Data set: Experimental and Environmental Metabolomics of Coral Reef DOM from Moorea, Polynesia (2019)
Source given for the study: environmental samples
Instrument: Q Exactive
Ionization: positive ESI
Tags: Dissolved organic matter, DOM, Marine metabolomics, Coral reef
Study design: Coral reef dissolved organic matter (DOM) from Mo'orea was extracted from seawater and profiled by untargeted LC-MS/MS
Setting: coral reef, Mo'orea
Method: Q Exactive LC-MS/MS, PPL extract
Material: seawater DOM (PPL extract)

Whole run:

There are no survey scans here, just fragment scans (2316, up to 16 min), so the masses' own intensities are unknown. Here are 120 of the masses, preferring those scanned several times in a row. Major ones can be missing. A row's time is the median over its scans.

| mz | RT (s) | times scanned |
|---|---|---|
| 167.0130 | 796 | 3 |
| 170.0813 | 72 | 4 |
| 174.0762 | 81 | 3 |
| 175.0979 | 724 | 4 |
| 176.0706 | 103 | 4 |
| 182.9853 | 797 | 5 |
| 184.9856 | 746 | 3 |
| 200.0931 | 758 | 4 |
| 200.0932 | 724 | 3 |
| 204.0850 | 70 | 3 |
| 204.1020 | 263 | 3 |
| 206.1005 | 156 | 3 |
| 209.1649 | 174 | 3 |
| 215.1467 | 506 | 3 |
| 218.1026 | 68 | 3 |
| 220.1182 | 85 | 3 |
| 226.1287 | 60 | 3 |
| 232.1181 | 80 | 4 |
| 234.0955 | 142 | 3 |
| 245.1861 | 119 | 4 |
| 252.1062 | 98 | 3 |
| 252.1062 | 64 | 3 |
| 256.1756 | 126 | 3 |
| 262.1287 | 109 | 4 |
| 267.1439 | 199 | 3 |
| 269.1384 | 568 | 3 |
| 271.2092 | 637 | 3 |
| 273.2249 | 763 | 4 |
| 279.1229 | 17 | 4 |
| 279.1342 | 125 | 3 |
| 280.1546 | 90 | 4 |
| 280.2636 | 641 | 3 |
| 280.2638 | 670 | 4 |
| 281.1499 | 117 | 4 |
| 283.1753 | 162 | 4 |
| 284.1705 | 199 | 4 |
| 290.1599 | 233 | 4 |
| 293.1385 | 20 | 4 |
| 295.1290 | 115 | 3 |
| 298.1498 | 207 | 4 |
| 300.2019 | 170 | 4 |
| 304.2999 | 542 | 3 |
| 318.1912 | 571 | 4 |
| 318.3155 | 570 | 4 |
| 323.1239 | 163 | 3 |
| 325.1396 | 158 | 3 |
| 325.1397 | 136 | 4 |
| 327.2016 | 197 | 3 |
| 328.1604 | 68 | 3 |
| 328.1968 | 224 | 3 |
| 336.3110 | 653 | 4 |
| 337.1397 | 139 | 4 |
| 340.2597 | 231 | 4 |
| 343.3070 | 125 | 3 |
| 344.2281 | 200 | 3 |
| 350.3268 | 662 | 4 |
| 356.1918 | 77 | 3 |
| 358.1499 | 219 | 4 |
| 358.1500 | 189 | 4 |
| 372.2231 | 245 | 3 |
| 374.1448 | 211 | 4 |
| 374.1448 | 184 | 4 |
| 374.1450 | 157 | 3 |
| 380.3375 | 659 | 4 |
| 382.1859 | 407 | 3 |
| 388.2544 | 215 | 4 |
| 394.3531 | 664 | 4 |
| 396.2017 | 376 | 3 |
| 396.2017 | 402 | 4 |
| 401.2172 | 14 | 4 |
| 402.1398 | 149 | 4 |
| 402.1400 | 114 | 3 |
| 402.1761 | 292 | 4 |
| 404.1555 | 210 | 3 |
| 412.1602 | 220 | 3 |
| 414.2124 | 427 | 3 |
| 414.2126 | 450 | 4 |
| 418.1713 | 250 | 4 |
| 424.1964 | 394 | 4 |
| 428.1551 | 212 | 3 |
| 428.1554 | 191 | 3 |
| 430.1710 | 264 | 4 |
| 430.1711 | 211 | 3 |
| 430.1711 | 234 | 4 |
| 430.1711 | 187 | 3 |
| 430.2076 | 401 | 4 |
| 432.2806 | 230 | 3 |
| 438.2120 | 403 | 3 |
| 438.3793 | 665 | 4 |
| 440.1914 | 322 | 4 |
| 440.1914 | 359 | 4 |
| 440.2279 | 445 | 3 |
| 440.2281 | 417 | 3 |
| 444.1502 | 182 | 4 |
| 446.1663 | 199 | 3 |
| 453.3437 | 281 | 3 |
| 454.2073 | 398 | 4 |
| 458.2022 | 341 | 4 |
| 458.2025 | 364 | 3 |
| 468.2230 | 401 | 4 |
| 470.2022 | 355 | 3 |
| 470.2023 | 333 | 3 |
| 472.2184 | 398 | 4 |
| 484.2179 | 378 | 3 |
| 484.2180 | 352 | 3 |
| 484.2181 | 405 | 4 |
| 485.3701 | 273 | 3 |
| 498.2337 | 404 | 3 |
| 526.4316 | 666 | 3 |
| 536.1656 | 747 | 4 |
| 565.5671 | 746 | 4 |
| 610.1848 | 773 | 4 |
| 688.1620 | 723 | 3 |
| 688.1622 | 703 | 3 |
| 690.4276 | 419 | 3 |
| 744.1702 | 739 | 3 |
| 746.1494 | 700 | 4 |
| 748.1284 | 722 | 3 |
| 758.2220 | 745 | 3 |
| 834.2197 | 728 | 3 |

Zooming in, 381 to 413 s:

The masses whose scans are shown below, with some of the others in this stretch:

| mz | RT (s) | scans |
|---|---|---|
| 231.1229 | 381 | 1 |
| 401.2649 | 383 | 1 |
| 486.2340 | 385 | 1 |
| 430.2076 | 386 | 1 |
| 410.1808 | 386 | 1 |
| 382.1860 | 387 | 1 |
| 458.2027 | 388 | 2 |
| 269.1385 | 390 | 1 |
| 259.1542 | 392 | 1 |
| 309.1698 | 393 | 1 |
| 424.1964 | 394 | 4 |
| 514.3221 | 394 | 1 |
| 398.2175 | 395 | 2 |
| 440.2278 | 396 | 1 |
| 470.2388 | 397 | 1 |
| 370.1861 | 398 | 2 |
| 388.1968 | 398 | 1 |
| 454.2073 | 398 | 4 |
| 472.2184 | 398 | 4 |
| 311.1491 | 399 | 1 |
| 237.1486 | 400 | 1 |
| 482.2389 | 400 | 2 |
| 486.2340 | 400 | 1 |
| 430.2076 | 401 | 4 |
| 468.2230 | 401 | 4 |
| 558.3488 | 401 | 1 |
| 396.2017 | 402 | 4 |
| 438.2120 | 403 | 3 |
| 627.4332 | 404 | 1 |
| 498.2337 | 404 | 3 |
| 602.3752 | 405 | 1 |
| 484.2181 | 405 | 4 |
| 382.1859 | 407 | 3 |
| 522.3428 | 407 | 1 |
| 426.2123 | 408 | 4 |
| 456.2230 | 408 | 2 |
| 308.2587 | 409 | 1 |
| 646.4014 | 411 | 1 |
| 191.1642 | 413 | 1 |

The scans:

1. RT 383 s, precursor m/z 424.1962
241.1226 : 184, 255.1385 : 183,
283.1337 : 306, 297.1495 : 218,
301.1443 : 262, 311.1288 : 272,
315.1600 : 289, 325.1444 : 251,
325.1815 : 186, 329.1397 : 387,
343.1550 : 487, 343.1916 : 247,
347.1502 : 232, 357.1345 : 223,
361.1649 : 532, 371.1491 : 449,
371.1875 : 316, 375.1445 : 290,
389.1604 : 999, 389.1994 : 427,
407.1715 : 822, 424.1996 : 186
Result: C21H30NO8+; most likely C21H26O8 as [M+NH4]+. No structure assigned.
Annotated peaks:
  424.1996: C21H30NO8+ (precursor)
  407.1715: C21H27O8+ loss of NH3
  389.1604: C21H25O7+ loss of H2O + NH3
  375.1445: C20H23O7+
  371.1491: C21H23O6+ loss of 2 H2O + NH3
  361.1649: C20H25O6+ loss of CH5NO2
  357.1345: C20H21O6+
  347.1502: C19H23O6+ loss of C2H7NO2
  343.1550: C20H23O5+
  329.1397: C19H21O5+
  325.1444: C20H21O4+
  315.1600: C19H23O4+
  311.1288: C19H19O4+
  301.1443: C18H21O4+
  297.1495: C19H21O3+
  283.1337: C18H19O3+
  255.1385: C17H19O2+
  241.1226: C16H17O2+

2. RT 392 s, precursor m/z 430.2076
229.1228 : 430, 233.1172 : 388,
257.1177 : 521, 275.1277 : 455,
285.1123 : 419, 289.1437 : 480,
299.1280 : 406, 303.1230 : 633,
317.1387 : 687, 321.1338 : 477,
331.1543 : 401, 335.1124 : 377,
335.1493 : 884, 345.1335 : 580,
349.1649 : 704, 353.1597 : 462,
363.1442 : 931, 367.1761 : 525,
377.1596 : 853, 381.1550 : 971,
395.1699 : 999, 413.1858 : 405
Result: C20H32NO9+; most likely C20H28O9 as [M+NH4]+. No structure assigned.
Annotated peaks:
  395.1699: C20H27O8+ loss of H2O + NH3
  381.1550: C19H25O8+
  377.1596: C20H25O7+ loss of 2 H2O + NH3
  367.1761: C19H27O7+ loss of CH5NO2
  363.1442: C19H23O7+
  353.1597: C18H25O7+ loss of C2H7NO2
  349.1649: C19H25O6+
  345.1335: C19H21O6+
  335.1493: C18H23O6+
  335.1124: C17H19O7+
  331.1543: C19H23O5+
  321.1338: C17H21O6+
  317.1387: C18H21O5+
  303.1230: C17H19O5+
  299.1280: C18H19O4+
  289.1437: C17H21O4+
  285.1123: C17H17O4+
  233.1172: C14H17O3+
  229.1228: C15H17O2+

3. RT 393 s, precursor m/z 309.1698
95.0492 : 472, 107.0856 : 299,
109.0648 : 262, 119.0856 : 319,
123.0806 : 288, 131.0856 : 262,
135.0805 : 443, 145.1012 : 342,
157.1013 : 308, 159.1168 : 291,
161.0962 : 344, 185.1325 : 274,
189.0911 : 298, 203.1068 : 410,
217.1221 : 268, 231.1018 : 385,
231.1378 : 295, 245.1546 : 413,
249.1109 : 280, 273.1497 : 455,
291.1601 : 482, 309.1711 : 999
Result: Ion formula C17H25O5+; adduct and structure open.
Annotated peaks:
  309.1711: C17H25O5+ (precursor)
  291.1601: C17H23O4+ loss of H2O
  273.1497: C17H21O3+ loss of 2 H2O
  245.1546: C16H21O2+ loss of CH2O2 + H2O
  231.1378: C15H19O2+ loss of C2H6O3
  231.1018: C14H15O3+
  217.1221: C14H17O2+ loss of C3H8O3
  203.1068: C13H15O2+
  189.0911: C12H13O2+
  185.1325: C14H17+
  161.0962: C11H13O+
  159.1168: C12H15+
  157.1013: C12H13+
  145.1012: C11H13+
  135.0805: C9H11O+
  131.0856: C10H11+
  123.0806: C8H11O+
  119.0856: C9H11+
  109.0648: C7H9O+
  107.0856: C8H11+
  95.0492: C6H7O+

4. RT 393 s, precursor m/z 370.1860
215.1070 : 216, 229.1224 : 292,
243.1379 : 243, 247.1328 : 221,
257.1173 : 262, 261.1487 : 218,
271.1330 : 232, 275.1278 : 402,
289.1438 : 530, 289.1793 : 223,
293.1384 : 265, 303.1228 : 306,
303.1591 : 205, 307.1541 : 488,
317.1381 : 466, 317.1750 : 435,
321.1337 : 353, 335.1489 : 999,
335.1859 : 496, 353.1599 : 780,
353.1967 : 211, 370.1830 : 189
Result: C18H28NO7+; most likely C18H24O7 as [M+NH4]+. No structure assigned.
Annotated peaks:
  370.1830: C18H28NO7+ (precursor)
  353.1599: C18H25O7+ loss of NH3
  335.1489: C18H23O6+ loss of H2O + NH3
  321.1337: C17H21O6+
  317.1381: C18H21O5+ loss of 2 H2O + NH3
  307.1541: C17H23O5+ loss of CH5NO2
  303.1228: C17H19O5+
  293.1384: C16H21O5+ loss of C2H7NO2
  289.1438: C17H21O4+
  275.1278: C16H19O4+
  271.1330: C17H19O3+
  261.1487: C16H21O3+
  257.1173: C16H17O3+
  247.1328: C15H19O3+
  243.1379: C16H19O2+
  229.1224: C15H17O2+

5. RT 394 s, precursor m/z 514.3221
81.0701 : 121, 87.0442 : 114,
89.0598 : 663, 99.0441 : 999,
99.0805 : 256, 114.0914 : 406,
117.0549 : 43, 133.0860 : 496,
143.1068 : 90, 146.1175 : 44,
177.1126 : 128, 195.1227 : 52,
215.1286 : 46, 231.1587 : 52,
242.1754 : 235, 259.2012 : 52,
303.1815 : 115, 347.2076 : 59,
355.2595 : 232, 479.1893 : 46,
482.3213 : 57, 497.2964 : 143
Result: Ion formula C23H48NO11+; adduct and structure open.
Annotated peaks:
  497.2964: C23H45O11+ loss of NH3
  242.1754: C13H24NO3+
  231.1587: C12H23O4+
  215.1286: C11H19O4+
  195.1227: C8H19O5+
  177.1126: C8H17O4+
  143.1068: C8H15O2+
  133.0860: C6H13O3+
  117.0549: C5H9O3+
  99.0805: C6H11O+
  99.0441: C5H7O2+
  89.0598: C4H9O2+
  87.0442: C4H7O2+
  81.0701: C6H9+

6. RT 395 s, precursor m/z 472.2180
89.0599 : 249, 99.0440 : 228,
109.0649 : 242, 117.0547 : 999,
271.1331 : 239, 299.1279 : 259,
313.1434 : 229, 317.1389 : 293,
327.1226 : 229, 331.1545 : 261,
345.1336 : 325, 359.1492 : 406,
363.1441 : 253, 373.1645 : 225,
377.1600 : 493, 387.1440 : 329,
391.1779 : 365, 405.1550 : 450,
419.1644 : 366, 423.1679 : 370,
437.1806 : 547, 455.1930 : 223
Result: C22H34NO10+; most likely C22H30O10 as [M+NH4]+. No structure assigned.
Annotated peaks:
  455.1930: C22H31O10+ loss of NH3
  437.1806: C22H29O9+ loss of H2O + NH3
  405.1550: C21H25O8+
  387.1440: C21H23O7+
  377.1600: C20H25O7+
  373.1645: C21H25O6+
  363.1441: C19H23O7+
  359.1492: C20H23O6+
  345.1336: C19H21O6+
  331.1545: C19H23O5+
  327.1226: C19H19O5+
  313.1434: C19H21O4+
  117.0547: C5H9O3+
  109.0649: C7H9O+
  99.0440: C5H7O2+
  89.0599: C4H9O2+

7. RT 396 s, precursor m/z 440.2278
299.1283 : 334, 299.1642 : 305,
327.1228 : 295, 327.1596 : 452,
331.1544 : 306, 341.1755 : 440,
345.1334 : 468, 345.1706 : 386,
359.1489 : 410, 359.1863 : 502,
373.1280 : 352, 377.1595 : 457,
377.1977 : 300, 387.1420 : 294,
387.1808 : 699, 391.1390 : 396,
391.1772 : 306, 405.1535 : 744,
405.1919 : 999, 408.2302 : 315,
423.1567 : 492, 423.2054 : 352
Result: C22H34NO8+; most likely C22H30O8 as [M+NH4]+. No structure assigned.
Annotated peaks:
  405.1919: C22H29O7+ loss of H2O + NH3
  387.1808: C22H27O6+ loss of 2 H2O + NH3
  377.1977: C21H29O6+ loss of CH5NO2
  377.1595: C20H25O7+
  359.1863: C21H27O5+
  359.1489: C20H23O6+
  345.1706: C20H25O5+
  345.1334: C19H21O6+
  341.1755: C21H25O4+
  331.1544: C19H23O5+
  327.1596: C20H23O4+
  327.1228: C19H19O5+
  299.1642: C19H23O3+

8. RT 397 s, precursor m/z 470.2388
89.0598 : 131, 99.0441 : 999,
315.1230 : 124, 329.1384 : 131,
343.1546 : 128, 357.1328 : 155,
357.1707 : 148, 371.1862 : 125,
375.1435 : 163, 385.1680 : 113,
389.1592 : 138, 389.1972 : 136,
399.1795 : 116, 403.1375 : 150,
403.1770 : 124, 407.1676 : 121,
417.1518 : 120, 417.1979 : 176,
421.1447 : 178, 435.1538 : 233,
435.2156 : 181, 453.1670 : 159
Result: C23H36NO9+; most likely C23H32O9 as [M+NH4]+. No structure assigned.
Annotated peaks:
  403.1770: C22H27O7+
  399.1795: C23H27O6+
  389.1972: C22H29O6+
  389.1592: C21H25O7+
  375.1435: C20H23O7+
  371.1862: C22H27O5+
  357.1707: C21H25O5+
  357.1328: C20H21O6+
  343.1546: C20H23O5+
  99.0441: C5H7O2+
  89.0598: C4H9O2+

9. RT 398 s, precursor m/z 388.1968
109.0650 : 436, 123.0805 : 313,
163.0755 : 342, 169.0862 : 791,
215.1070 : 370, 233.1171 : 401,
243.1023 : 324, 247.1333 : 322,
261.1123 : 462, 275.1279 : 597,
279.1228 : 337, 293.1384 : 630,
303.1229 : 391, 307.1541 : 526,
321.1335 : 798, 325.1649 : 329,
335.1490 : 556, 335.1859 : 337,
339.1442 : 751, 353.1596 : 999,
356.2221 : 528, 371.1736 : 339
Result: C18H30NO8+; most likely C18H26O8 as [M+NH4]+. No structure assigned.
Annotated peaks:
  353.1596: C18H25O7+ loss of H2O + NH3
  339.1442: C17H23O7+
  335.1490: C18H23O6+ loss of 2 H2O + NH3
  325.1649: C17H25O6+ loss of CH5NO2
  321.1335: C17H21O6+
  307.1541: C17H23O5+
  303.1229: C17H19O5+
  293.1384: C16H21O5+
  279.1228: C15H19O5+
  275.1279: C16H19O4+
  261.1123: C15H17O4+
  247.1333: C15H19O3+
  243.1023: C15H15O3+
  169.0862: C9H13O3+
  163.0755: C10H11O2+
  123.0805: C8H11O+
  109.0650: C7H9O+

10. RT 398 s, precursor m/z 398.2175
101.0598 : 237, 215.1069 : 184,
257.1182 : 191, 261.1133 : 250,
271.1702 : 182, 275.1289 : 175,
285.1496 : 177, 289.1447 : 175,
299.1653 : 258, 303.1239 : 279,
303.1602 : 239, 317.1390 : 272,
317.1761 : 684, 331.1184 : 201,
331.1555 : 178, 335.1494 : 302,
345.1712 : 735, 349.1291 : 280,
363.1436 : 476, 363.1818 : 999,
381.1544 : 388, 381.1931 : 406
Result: C20H32NO7+; most likely C20H28O7 as [M+NH4]+. No structure assigned.
Annotated peaks:
  363.1818: C20H27O6+ loss of H2O + NH3
  345.1712: C20H25O5+ loss of 2 H2O + NH3
  335.1494: C18H23O6+
  331.1555: C19H23O5+
  317.1761: C19H25O4+
  317.1390: C18H21O5+
  303.1602: C18H23O4+
  303.1239: C17H19O5+
  299.1653: C19H23O3+
  289.1447: C17H21O4+
  285.1496: C18H21O3+
  271.1702: C18H23O2+
  215.1069: C14H15O2+
  101.0598: C5H9O2+

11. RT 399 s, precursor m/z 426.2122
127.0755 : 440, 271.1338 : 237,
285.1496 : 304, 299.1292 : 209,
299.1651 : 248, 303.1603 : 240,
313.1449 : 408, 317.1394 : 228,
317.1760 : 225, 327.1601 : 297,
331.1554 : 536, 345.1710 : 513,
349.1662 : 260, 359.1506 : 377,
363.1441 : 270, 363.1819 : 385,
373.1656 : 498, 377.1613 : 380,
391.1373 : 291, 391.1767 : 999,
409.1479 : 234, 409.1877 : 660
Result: C21H32NO8+; most likely C21H28O8 as [M+NH4]+. No structure assigned.
Annotated peaks:
  409.1877: C21H29O8+ loss of NH3
  391.1767: C21H27O7+ loss of H2O + NH3
  377.1613: C20H25O7+
  373.1656: C21H25O6+ loss of 2 H2O + NH3
  363.1819: C20H27O6+ loss of CH5NO2
  363.1441: C19H23O7+
  359.1506: C20H23O6+
  349.1662: C19H25O6+ loss of C2H7NO2
  345.1710: C20H25O5+
  331.1554: C19H23O5+
  327.1601: C20H23O4+
  317.1760: C19H25O4+
  317.1394: C18H21O5+
  313.1449: C19H21O4+
  303.1603: C18H23O4+
  299.1651: C19H23O3+
  299.1292: C18H19O4+
  285.1496: C18H21O3+
  127.0755: C7H11O2+

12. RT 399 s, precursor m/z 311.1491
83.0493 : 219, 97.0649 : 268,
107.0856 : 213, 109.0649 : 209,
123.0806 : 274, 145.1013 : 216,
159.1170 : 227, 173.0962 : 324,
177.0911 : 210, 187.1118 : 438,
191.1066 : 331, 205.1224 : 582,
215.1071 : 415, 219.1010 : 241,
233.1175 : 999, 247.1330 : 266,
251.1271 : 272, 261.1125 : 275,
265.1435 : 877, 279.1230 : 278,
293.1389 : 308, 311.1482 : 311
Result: Level 3: related to the [M+H]+ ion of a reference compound, COC(=O)C1=CC(O)C23OOC1CC2(C)CCC3C(C)C, with +O -H2 (+13.9793 Da). Likely C16H22O6, observed as [M+H]+. The scaffold is a hypothesis.
Annotated peaks:
  311.1482: C16H23O6+ (precursor)
  293.1389: C16H21O5+ loss of H2O
  279.1230: C15H19O5+ loss of CH4O
  265.1435: C15H21O4+ loss of CH2O2
  261.1125: C15H17O4+
  247.1330: C15H19O3+ loss of CH2O2 + H2O
  233.1175: C14H17O3+ loss of C2H6O3
  219.1010: C13H15O3+ loss of C3H8O3
  215.1071: C14H15O2+
  205.1224: C13H17O2+
  191.1066: C12H15O2+
  187.1118: C13H15O+
  173.0962: C12H13O+
  159.1170: C12H15+
  145.1013: C11H13+
  123.0806: C8H11O+
  109.0649: C7H9O+
  107.0856: C8H11+
  97.0649: C6H9O+
  83.0493: C5H7O+

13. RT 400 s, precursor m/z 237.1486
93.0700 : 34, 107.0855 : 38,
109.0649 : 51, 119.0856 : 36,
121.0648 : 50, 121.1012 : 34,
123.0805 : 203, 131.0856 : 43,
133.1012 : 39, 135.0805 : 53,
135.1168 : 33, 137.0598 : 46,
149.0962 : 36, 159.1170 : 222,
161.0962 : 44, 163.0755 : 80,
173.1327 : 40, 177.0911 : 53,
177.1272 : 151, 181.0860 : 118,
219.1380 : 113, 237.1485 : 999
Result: C14H21O3+; most likely C14H20O3 as [M+H]+. No structure assigned.
Annotated peaks:
  237.1485: C14H21O3+ (precursor)
  219.1380: C14H19O2+ loss of H2O
  181.0860: C10H13O3+ loss of C4H8
  177.1272: C12H17O+ loss of C2H4O2
  177.0911: C11H13O2+ loss of C3H8O
  173.1327: C13H17+ loss of CH2O2 + H2O
  163.0755: C10H11O2+ loss of C4H10O
  161.0962: C11H13O+ loss of C3H8O2
  159.1170: C12H15+ loss of C2H6O3
  149.0962: C10H13O+ loss of C4H8O2
  137.0598: C8H9O2+
  135.1168: C10H15+
  135.0805: C9H11O+
  133.1012: C10H13+
  131.0856: C10H11+
  123.0805: C8H11O+
  121.1012: C9H13+
  121.0648: C8H9O+
  119.0856: C9H11+
  109.0649: C7H9O+
  107.0855: C8H11+
  93.0700: C7H9+

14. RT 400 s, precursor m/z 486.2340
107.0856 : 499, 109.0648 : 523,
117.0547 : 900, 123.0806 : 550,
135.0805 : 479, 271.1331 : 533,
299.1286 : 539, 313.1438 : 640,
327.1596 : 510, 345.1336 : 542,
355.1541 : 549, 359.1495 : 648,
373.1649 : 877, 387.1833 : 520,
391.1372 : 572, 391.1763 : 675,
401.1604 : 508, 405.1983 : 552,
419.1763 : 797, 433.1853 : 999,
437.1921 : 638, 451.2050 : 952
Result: Ion formula C23H36NO10+; adduct and structure open.
Annotated peaks:
  433.1853: C23H29O8+ loss of 2 H2O + NH3
  405.1983: C18H31NO9+•
  401.1604: C22H25O7+
  391.1763: C21H27O7+
  373.1649: C21H25O6+
  359.1495: C20H23O6+
  355.1541: C21H23O5+
  327.1596: C20H23O4+
  135.0805: C9H11O+
  123.0806: C8H11O+
  117.0547: C5H9O3+
  109.0648: C7H9O+
  107.0856: C8H11+

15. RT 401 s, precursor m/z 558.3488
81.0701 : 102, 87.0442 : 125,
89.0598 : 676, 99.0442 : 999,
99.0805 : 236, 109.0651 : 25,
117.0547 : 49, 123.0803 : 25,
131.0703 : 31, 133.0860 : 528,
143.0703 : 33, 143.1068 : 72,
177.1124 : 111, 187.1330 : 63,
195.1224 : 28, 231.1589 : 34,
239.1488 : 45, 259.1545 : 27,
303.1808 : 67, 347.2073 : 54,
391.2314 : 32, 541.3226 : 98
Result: C25H52NO12+; most likely C25H48O12 as [M+NH4]+. No structure assigned.
Annotated peaks:
  541.3226: C25H49O12+ loss of NH3
  303.1808: C15H27O6+
  239.1488: C10H23O6+
  187.1330: C10H19O3+
  177.1124: C8H17O4+
  143.1068: C8H15O2+
  133.0860: C6H13O3+
  117.0547: C5H9O3+
  99.0805: C6H11O+
  99.0442: C5H7O2+
  89.0598: C4H9O2+
  87.0442: C4H7O2+
  81.0701: C6H9+

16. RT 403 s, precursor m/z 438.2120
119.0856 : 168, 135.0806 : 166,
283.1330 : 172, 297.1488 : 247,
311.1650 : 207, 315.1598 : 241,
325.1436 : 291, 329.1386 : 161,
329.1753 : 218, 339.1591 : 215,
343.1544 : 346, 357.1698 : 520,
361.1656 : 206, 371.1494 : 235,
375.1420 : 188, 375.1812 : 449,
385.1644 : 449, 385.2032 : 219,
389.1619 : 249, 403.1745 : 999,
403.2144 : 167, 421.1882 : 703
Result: C22H32NO8+; most likely C22H28O8 as [M+NH4]+. No structure assigned.
Annotated peaks:
  403.1745: C22H27O7+ loss of H2O + NH3
  385.1644: C22H25O6+ loss of 2 H2O + NH3
  375.1812: C21H27O6+ loss of CH5NO2
  371.1494: C21H23O6+
  361.1656: C20H25O6+ loss of C2H7NO2
  357.1698: C21H25O5+
  343.1544: C20H23O5+
  339.1591: C21H23O4+
  329.1753: C20H25O4+
  329.1386: C19H21O5+
  325.1436: C20H21O4+
  315.1598: C19H23O4+
  311.1650: C20H23O3+
  297.1488: C19H21O3+
  135.0806: C9H11O+
  119.0856: C9H11+

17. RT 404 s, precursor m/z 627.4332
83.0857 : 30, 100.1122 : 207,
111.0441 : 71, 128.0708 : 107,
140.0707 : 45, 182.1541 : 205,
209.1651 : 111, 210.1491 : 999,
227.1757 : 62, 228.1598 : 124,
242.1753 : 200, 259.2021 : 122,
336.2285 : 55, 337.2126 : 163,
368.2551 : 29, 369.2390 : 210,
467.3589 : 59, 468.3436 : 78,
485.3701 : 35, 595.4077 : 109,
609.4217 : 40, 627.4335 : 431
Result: C32H59N4O8+; most likely C32H58N4O8 as [M+H]+. No structure assigned. Likely class: Fatty Acyls.
Annotated peaks:
  627.4335: C32H59N4O8+ (precursor)
  595.4077: C31H55N4O7+ loss of CH4O
  468.3436: C25H46N3O5+
  369.2390: C19H33N2O5+
  337.2126: C18H29N2O4+
  336.2285: C18H30N3O3+
  259.2021: C13H27N2O3+
  242.1753: C13H24NO3+
  228.1598: C12H22NO3+
  227.1757: C12H23N2O2+
  210.1491: C12H20NO2+
  209.1651: C12H21N2O+
  182.1541: C11H20NO+
  140.0707: C7H10NO2+
  128.0708: C6H10NO2+
  111.0441: C6H7O2+
  100.1122: C6H14N+

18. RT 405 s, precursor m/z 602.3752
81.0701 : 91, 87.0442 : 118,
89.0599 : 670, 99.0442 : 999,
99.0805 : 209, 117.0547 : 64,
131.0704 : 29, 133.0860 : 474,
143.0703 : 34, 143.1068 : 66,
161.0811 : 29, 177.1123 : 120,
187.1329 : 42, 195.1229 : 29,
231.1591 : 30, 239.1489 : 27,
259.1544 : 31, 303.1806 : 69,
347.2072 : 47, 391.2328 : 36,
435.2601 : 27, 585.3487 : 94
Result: C27H56NO13+; most likely C27H52O13 as [M+NH4]+. No structure assigned.
Annotated peaks:
  585.3487: C27H53O13+ loss of NH3
  303.1806: C15H27O6+
  187.1329: C10H19O3+
  177.1123: C8H17O4+
  143.1068: C8H15O2+
  133.0860: C6H13O3+
  117.0547: C5H9O3+
  99.0805: C6H11O+
  99.0442: C5H7O2+
  89.0599: C4H9O2+
  87.0442: C4H7O2+
  81.0701: C6H9+

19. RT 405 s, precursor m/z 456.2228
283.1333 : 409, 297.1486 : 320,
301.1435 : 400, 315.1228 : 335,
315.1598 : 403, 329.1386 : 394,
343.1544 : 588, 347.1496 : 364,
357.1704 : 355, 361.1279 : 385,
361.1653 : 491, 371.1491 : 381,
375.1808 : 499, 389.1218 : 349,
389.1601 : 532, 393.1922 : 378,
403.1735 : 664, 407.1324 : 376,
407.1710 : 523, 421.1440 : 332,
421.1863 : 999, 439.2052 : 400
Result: C22H34NO9+; most likely C22H30O9 as [M+NH4]+. No structure assigned.
Annotated peaks:
  421.1863: C22H29O8+ loss of H2O + NH3
  407.1710: C21H27O8+
  393.1922: C21H29O7+ loss of CH5NO2
  389.1601: C21H25O7+
  375.1808: C21H27O6+
  371.1491: C21H23O6+
  361.1653: C20H25O6+
  361.1279: C19H21O7+
  357.1704: C21H25O5+
  347.1496: C19H23O6+
  343.1544: C20H23O5+
  329.1386: C19H21O5+
  315.1598: C19H23O4+
  297.1486: C19H21O3+

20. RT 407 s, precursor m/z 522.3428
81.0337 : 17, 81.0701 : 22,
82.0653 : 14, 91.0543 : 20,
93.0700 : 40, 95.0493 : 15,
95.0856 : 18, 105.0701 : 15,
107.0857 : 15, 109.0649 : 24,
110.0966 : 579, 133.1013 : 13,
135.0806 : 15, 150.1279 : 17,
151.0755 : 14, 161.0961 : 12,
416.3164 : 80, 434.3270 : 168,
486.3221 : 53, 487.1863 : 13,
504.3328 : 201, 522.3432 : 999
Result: Ion formula C29H48NO7+; adduct and structure open.
Annotated peaks:
  522.3432: C29H48NO7+ (precursor)
  504.3328: C29H46NO6+ loss of H2O
  486.3221: C29H44NO5+ loss of 2 H2O
  434.3270: C26H44NO4+ loss of C3H4O3
  416.3164: C26H42NO3+
  110.0966: C7H12N+
  109.0649: C7H9O+
  93.0700: C7H9+

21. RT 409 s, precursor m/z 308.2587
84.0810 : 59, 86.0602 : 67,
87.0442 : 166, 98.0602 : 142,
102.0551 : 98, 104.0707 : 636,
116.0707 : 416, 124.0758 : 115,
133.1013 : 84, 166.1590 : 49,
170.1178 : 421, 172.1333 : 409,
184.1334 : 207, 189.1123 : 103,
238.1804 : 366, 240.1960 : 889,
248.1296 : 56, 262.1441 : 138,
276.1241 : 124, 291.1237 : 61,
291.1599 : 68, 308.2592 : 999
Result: Ion formula C19H34NO2+; adduct and structure open.
Annotated peaks:
  308.2592: C19H34NO2+ (precursor)
  240.1960: C14H26NO2+ loss of C5H8
  238.1804: C14H24NO2+ loss of C5H10
  184.1334: C10H18NO2+
  172.1333: C9H18NO2+
  170.1178: C9H16NO2+
  166.1590: C11H20N+
  133.1013: C10H13+
  124.0758: C7H10NO+
  116.0707: C5H10NO2+
  104.0707: C4H10NO2+
  102.0551: C4H8NO2+
  98.0602: C5H8NO+
  87.0442: C4H7O2+
  86.0602: C4H8NO+
  84.0810: C5H10N+

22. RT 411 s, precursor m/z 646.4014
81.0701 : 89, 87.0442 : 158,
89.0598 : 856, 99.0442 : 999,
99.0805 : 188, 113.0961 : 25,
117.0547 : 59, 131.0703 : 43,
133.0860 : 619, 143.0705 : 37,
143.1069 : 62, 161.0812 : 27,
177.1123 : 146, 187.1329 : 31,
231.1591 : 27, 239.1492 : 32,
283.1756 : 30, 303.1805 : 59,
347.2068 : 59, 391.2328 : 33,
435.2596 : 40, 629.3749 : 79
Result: C29H60NO14+; most likely C29H56O14 as [M+NH4]+. No structure assigned. Likely class: Carboxylic acids and derivatives.
Annotated peaks:
  629.3749: C29H57O14+ loss of NH3
  347.2068: C17H31O7+
  303.1805: C15H27O6+
  177.1123: C8H17O4+
  143.1069: C8H15O2+
  133.0860: C6H13O3+
  131.0703: C6H11O3+
  117.0547: C5H9O3+
  99.0805: C6H11O+
  99.0442: C5H7O2+
  89.0598: C4H9O2+
  87.0442: C4H7O2+
  81.0701: C6H9+
Candidates for C29H56O14 [M+NH4]+, with the chance of each:
  C#CCOCCOCCOCCOCCOCCOCCOCCOCCOCCOCCOCCOCCOCCO, p=0.21
  something else, p=0.79

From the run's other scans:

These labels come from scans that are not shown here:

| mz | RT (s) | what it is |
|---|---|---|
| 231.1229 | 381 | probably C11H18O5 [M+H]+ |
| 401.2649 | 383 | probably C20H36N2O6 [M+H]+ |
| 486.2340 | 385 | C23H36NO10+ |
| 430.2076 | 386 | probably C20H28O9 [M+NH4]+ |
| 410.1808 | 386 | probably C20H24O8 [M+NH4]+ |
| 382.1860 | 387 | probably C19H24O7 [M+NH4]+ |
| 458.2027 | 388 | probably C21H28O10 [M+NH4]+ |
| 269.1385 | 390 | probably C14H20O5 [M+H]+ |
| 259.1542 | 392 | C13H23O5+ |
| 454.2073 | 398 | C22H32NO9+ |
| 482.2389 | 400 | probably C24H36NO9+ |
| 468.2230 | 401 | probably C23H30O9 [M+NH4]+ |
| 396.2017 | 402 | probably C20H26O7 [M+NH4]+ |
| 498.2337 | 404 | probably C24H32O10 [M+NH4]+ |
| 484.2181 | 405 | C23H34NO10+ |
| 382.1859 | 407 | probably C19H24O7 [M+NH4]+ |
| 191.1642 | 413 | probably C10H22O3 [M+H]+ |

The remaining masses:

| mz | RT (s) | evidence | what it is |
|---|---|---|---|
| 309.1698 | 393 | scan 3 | C17H25O5+ |
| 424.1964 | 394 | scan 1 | probably C21H26O8 [M+NH4]+ |
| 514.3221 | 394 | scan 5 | C23H48NO11+, in a PEG-type series, so probably a contaminant |
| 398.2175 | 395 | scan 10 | probably C20H28O7 [M+NH4]+ |
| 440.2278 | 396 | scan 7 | probably C22H30O8 [M+NH4]+ |
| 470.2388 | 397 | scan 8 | probably C23H32O9 [M+NH4]+ |
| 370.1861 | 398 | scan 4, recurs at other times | probably C18H24O7 [M+NH4]+ (perhaps background, or a peak's tail) |
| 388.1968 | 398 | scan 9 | probably C18H26O8 [M+NH4]+ |
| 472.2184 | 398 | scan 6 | probably C22H30O10 [M+NH4]+ |
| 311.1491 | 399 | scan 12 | probably C16H22O6 [M+H]+ |
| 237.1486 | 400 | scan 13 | probably C14H20O3 [M+H]+ |
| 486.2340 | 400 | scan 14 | C23H36NO10+ |
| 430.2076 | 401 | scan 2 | probably C20H28O9 [M+NH4]+ |
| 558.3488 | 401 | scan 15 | probably C25H48O12 [M+NH4]+, in a PEG-type series, so probably a contaminant |
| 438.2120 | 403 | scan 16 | probably C22H28O8 [M+NH4]+ |
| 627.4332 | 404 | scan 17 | probably C32H58N4O8 [M+H]+ |
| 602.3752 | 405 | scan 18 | probably C27H52O13 [M+NH4]+, in a PEG-type series, so probably a contaminant |
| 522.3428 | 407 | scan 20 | C29H48NO7+ |
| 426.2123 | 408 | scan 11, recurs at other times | probably C21H28O8 [M+NH4]+ (perhaps background, or a peak's tail) |
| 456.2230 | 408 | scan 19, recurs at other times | probably C22H30O9 [M+NH4]+ (perhaps background, or a peak's tail) |
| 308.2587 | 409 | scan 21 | C19H34NO2+ |
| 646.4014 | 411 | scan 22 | probably C29H56O14 [M+NH4]+, in a PEG-type series, so probably a contaminant |